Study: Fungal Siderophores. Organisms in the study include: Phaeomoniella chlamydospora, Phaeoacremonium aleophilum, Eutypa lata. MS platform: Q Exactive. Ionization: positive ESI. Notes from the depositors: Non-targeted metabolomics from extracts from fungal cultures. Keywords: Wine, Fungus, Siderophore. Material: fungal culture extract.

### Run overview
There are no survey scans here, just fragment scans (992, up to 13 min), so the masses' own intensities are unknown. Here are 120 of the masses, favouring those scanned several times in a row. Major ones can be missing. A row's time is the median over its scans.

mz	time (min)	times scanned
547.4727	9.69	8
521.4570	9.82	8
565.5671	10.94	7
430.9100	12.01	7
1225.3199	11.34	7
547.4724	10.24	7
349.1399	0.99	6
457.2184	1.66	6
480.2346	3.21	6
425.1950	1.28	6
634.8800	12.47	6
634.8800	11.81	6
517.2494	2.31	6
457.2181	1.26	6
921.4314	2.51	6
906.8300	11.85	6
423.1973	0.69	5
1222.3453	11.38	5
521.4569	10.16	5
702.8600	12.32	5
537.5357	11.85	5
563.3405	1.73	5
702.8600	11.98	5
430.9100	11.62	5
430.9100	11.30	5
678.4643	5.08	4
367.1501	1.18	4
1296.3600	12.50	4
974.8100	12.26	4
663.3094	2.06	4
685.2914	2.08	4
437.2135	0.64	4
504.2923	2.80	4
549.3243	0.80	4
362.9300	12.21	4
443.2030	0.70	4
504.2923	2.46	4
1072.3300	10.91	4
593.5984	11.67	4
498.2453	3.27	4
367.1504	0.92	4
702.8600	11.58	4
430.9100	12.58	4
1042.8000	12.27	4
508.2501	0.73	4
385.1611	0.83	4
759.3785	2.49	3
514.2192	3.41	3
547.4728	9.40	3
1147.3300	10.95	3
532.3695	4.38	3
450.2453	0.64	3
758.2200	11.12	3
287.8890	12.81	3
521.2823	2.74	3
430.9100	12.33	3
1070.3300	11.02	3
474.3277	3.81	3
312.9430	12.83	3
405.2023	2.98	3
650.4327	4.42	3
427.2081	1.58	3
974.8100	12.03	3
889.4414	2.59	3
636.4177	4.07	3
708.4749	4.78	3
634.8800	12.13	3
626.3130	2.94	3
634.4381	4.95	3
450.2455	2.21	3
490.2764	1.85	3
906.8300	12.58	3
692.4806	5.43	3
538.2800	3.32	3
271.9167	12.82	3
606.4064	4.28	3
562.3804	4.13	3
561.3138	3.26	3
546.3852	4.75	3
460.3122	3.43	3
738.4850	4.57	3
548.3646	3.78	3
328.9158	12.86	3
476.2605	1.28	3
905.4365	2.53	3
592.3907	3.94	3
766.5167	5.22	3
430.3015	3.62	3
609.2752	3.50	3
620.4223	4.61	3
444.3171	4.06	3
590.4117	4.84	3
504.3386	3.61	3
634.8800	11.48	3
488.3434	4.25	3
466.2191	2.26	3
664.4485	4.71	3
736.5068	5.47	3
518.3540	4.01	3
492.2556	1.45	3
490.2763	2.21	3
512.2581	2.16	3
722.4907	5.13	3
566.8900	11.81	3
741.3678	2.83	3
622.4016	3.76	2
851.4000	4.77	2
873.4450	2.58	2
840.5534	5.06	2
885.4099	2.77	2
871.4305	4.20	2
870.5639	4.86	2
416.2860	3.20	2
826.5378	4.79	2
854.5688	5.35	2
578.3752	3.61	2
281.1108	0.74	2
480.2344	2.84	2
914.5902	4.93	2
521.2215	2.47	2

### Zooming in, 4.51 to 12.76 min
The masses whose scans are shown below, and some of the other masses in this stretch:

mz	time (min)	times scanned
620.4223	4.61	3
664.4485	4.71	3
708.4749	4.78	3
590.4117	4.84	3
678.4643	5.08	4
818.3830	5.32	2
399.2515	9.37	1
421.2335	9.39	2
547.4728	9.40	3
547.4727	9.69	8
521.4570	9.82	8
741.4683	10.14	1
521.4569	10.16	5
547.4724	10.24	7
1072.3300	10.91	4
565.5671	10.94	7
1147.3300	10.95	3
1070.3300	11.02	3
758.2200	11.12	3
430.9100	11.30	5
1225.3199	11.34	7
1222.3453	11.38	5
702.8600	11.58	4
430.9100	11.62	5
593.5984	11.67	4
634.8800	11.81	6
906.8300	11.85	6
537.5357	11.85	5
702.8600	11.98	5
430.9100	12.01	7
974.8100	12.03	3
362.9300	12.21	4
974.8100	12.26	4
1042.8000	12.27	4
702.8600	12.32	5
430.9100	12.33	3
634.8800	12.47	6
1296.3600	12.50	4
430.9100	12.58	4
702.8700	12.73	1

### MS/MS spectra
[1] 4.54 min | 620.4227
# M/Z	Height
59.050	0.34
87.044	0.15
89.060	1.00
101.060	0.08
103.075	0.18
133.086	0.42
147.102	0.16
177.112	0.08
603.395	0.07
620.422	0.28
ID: Ion C28H62NO13+, likely [M+NH4]+ of C28H58O13; structure open. Class: Organooxygen compounds.
Peaks:
  620.422 = precursor
  603.395 = C28H59O13+ loss of NH3
  177.112 = C8H17O4+
  147.102 = C7H15O3+
  133.086 = C6H13O3+
  103.075 = C5H11O2+
  101.060 = C5H9O2+
  89.060 = C4H9O2+
  87.044 = C4H7O2+
  59.050 = C3H7O+

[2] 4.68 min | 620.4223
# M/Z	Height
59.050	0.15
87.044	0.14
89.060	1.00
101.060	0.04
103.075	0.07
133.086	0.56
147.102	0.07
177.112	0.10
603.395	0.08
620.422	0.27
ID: Ion C28H62NO13+, likely [M+NH4]+ of C28H58O13; structure open. Class: Organooxygen compounds.
Peaks:
  620.422 = precursor
  603.395 = C28H59O13+ loss of NH3
  177.112 = C8H17O4+
  147.102 = C7H15O3+
  133.086 = C6H13O3+
  103.075 = C5H11O2+
  89.060 = C4H9O2+
  87.044 = C4H7O2+
  59.050 = C3H7O+

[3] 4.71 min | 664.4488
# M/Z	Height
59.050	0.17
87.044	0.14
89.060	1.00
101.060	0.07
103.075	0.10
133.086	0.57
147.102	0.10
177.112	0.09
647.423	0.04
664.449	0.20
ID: Ion C30H66NO14+, likely [M+NH4]+ of C30H62O14; structure open. Class: Organooxygen compounds.
Peaks:
  664.449 = precursor
  647.423 = C30H63O14+ loss of NH3
  177.112 = C8H17O4+
  147.102 = C7H15O3+
  133.086 = C6H13O3+
  103.075 = C5H11O2+
  101.060 = C5H9O2+
  89.060 = C4H9O2+
  87.044 = C4H7O2+
  59.050 = C3H7O+

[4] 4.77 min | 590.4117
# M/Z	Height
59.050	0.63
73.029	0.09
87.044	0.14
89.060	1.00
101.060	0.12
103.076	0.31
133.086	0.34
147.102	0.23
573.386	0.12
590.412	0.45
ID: Ion C27H60NO12+, likely [M+NH4]+ of C27H56O12; structure open. Class: Organooxygen compounds.
Peaks:
  590.412 = precursor
  573.386 = C27H57O12+ loss of NH3
  147.102 = C7H15O3+
  133.086 = C6H13O3+
  103.076 = C5H11O2+
  101.060 = C5H9O2+
  89.060 = C4H9O2+
  87.044 = C4H7O2+
  73.029 = C3H5O2+
  59.050 = C3H7O+

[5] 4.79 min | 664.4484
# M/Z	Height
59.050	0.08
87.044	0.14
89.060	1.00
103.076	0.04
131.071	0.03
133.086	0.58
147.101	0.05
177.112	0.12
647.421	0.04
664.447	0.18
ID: Ion C30H66NO14+, likely [M+NH4]+ of C30H62O14; structure open. Class: Organooxygen compounds.
Peaks:
  664.447 = precursor
  177.112 = C8H17O4+
  147.101 = C7H15O3+
  133.086 = C6H13O3+
  89.060 = C4H9O2+
  87.044 = C4H7O2+
  59.050 = C3H7O+

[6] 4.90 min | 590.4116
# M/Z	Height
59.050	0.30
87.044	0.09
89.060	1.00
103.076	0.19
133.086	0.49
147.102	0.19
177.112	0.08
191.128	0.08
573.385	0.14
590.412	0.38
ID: Ion C27H60NO12+, likely [M+NH4]+ of C27H56O12; structure open. Class: Organooxygen compounds.
Peaks:
  590.412 = precursor
  573.385 = C27H57O12+ loss of NH3
  191.128 = C9H19O4+
  177.112 = C8H17O4+
  147.102 = C7H15O3+
  133.086 = C6H13O3+
  103.076 = C5H11O2+
  89.060 = C4H9O2+
  87.044 = C4H7O2+
  59.050 = C3H7O+

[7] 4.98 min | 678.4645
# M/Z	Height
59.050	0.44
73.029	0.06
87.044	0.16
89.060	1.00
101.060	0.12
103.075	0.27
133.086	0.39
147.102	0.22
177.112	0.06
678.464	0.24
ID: Ion C31H68NO14+, likely [M+NH4]+ of C31H64O14; structure open. Class: Organooxygen compounds.
Peaks:
  678.464 = precursor
  177.112 = C8H17O4+
  147.102 = C7H15O3+
  133.086 = C6H13O3+
  103.075 = C5H11O2+
  101.060 = C5H9O2+
  89.060 = C4H9O2+
  87.044 = C4H7O2+
  73.029 = C3H5O2+
  59.050 = C3H7O+

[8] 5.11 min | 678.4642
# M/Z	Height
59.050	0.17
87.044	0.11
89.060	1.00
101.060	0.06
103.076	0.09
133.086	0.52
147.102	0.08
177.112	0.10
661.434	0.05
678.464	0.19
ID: Ion C31H68NO14+, likely [M+NH4]+ of C31H64O14; structure open. Class: Organooxygen compounds.
Peaks:
  678.464 = precursor
  661.434 = C31H65O14+ loss of NH3
  177.112 = C8H17O4+
  147.102 = C7H15O3+
  133.086 = C6H13O3+
  103.076 = C5H11O2+
  101.060 = C5H9O2+
  89.060 = C4H9O2+
  87.044 = C4H7O2+
  59.050 = C3H7O+

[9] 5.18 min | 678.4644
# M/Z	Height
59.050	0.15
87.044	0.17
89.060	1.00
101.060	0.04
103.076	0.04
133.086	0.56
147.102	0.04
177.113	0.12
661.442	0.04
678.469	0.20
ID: Ion C31H68NO14+, likely [M+NH4]+ of C31H64O14; structure open. Class: Organooxygen compounds.
Peaks:
  678.469 = precursor
  661.442 = C31H65O14+ loss of NH3
  177.113 = C8H17O4+
  133.086 = C6H13O3+
  103.076 = C5H11O2+
  89.060 = C4H9O2+
  87.044 = C4H7O2+
  59.050 = C3H7O+

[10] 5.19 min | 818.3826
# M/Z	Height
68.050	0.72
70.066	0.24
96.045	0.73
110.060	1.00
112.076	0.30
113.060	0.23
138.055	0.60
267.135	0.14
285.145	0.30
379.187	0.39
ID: Low-mass fragments fit 70.066 C4H8N+, 68.050 C4H6N+. Often a marker: 70.066 (proline immonium); isomers are possible.

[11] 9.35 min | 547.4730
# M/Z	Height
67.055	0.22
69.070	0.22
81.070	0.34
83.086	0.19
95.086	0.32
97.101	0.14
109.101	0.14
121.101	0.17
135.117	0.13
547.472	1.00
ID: Ion C35H63O4+, likely [M+H-H2O]+ of C35H64O5; structure open. Class: Glycerolipids.
Peaks:
  547.472 = precursor
  135.117 = C10H15+
  121.101 = C9H13+
  109.101 = C8H13+
  97.101 = C7H13+
  95.086 = C7H11+
  83.086 = C6H11+
  81.070 = C6H9+
  69.070 = C5H9+
  67.055 = C5H7+

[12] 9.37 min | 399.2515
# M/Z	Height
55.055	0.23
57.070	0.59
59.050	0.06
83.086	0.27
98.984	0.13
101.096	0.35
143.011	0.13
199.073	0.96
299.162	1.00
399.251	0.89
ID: Putatively Tri(butoxyethyl)phosphate (C18H39O7P, [M+H]+): CCCCOCCOP(=O)(OCCOCCCC)OCCOCCCC.
Peaks:
  399.251 = precursor
  299.162 = C12H28O6P+ loss of C6H12O
  199.073 = C6H16O5P+
  143.011 = C2H8O5P+
  101.096 = C6H13O+
  98.984 = H4O4P+
  83.086 = C6H11+
  59.050 = C3H7O+
  57.070 = C4H9+
  55.055 = C4H7+

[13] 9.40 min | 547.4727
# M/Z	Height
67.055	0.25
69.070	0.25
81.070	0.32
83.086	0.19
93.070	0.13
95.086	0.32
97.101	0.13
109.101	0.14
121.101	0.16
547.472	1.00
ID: Ion C35H63O4+, likely [M+H-H2O]+ of C35H64O5; structure open. Class: Glycerolipids.
Peaks:
  547.472 = precursor
  121.101 = C9H13+
  109.101 = C8H13+
  97.101 = C7H13+
  95.086 = C7H11+
  93.070 = C7H9+
  83.086 = C6H11+
  81.070 = C6H9+
  69.070 = C5H9+
  67.055 = C5H7+

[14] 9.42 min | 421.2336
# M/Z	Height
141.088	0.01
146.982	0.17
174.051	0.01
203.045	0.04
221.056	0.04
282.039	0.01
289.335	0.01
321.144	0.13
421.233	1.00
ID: Elutes with scan 12, and the two masses fit one molecule, C18H39O7P, as [M+H]+ there and [M+Na]+ here. So this ion is probably C18H39NaO7P+.
Chance of each structure for C18H39O7P [M+Na]+:
  Tri(butoxyethyl)phosphate, CCCCOCCOP(=O)(OCCOCCCC)OCCOCCCC 0.17
  something else 0.83
Peaks:
  421.233 = precursor
  321.144 = C12H27NaO6P+ loss of C6H12O
  203.045 = C6H13NaO4P+
  146.982 = C2H5NaO4P+
  141.088 = C6H14NaO2+

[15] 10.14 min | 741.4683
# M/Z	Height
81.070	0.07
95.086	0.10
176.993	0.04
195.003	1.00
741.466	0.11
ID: Ion C38H71NaO10P+, likely [M+Na]+ of C38H71O10P; structure open. Class: Glycerophospholipids.
Peaks:
  741.466 = precursor
  195.003 = C3H9NaO6P+
  95.086 = C7H11+
  81.070 = C6H9+

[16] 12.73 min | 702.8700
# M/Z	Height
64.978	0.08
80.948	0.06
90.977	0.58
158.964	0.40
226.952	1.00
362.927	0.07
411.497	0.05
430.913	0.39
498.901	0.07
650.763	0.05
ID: Likely salt cluster ion: C10H10O20Na11+.

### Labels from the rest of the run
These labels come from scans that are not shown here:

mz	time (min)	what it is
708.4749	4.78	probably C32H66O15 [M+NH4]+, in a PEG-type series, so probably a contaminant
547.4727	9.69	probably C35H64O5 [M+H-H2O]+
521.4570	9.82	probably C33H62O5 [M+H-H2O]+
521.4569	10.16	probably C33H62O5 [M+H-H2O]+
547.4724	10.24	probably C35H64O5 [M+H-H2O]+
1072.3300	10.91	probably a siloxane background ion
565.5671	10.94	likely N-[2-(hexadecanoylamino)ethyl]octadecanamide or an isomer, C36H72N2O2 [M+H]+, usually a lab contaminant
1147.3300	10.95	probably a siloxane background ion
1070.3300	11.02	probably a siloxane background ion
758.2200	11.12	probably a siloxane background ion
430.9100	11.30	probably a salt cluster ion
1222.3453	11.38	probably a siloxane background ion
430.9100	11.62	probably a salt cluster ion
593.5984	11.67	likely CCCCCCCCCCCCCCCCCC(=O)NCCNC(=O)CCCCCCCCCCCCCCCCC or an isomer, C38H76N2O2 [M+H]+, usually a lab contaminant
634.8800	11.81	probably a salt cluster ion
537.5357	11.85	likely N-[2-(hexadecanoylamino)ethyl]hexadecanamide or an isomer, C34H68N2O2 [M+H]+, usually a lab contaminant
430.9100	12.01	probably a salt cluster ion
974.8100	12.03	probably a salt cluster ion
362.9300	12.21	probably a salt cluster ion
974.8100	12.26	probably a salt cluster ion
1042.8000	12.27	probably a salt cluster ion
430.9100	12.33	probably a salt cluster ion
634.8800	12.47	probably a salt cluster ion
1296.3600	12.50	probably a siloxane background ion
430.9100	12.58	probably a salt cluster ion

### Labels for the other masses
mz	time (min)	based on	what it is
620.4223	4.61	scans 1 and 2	probably C28H58O13 [M+NH4]+, in a PEG-type series, so probably a contaminant
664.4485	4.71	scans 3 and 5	probably C30H62O14 [M+NH4]+, in a PEG-type series, so probably a contaminant
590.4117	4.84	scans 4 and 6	probably C27H56O12 [M+NH4]+, in a PEG-type series, so probably a contaminant
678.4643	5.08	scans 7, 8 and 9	probably C31H64O14 [M+NH4]+, in a PEG-type series, so probably a contaminant
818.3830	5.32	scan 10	unknown
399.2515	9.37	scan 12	putatively Tri(butoxyethyl)phosphate, C18H39O7P [M+H]+, usually a lab contaminant
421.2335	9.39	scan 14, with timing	probably [M+Na]+ of the molecule that gives 399.2515 (putatively Tri(butoxyethyl)phosphate), usually a lab contaminant
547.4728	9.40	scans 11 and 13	probably C35H64O5 [M+H-H2O]+
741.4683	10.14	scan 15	probably C38H71O10P [M+Na]+
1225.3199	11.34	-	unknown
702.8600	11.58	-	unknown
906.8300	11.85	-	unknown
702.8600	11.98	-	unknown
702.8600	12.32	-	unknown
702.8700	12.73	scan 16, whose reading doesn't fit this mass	unknown

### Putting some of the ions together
- At 9.37 min, 2 masses probably come from one molecule, putatively Tri(butoxyethyl)phosphate (C18H39O7P), usually a lab contaminant: 399.2515 [M+H]+ and 421.2335 [M+Na]+.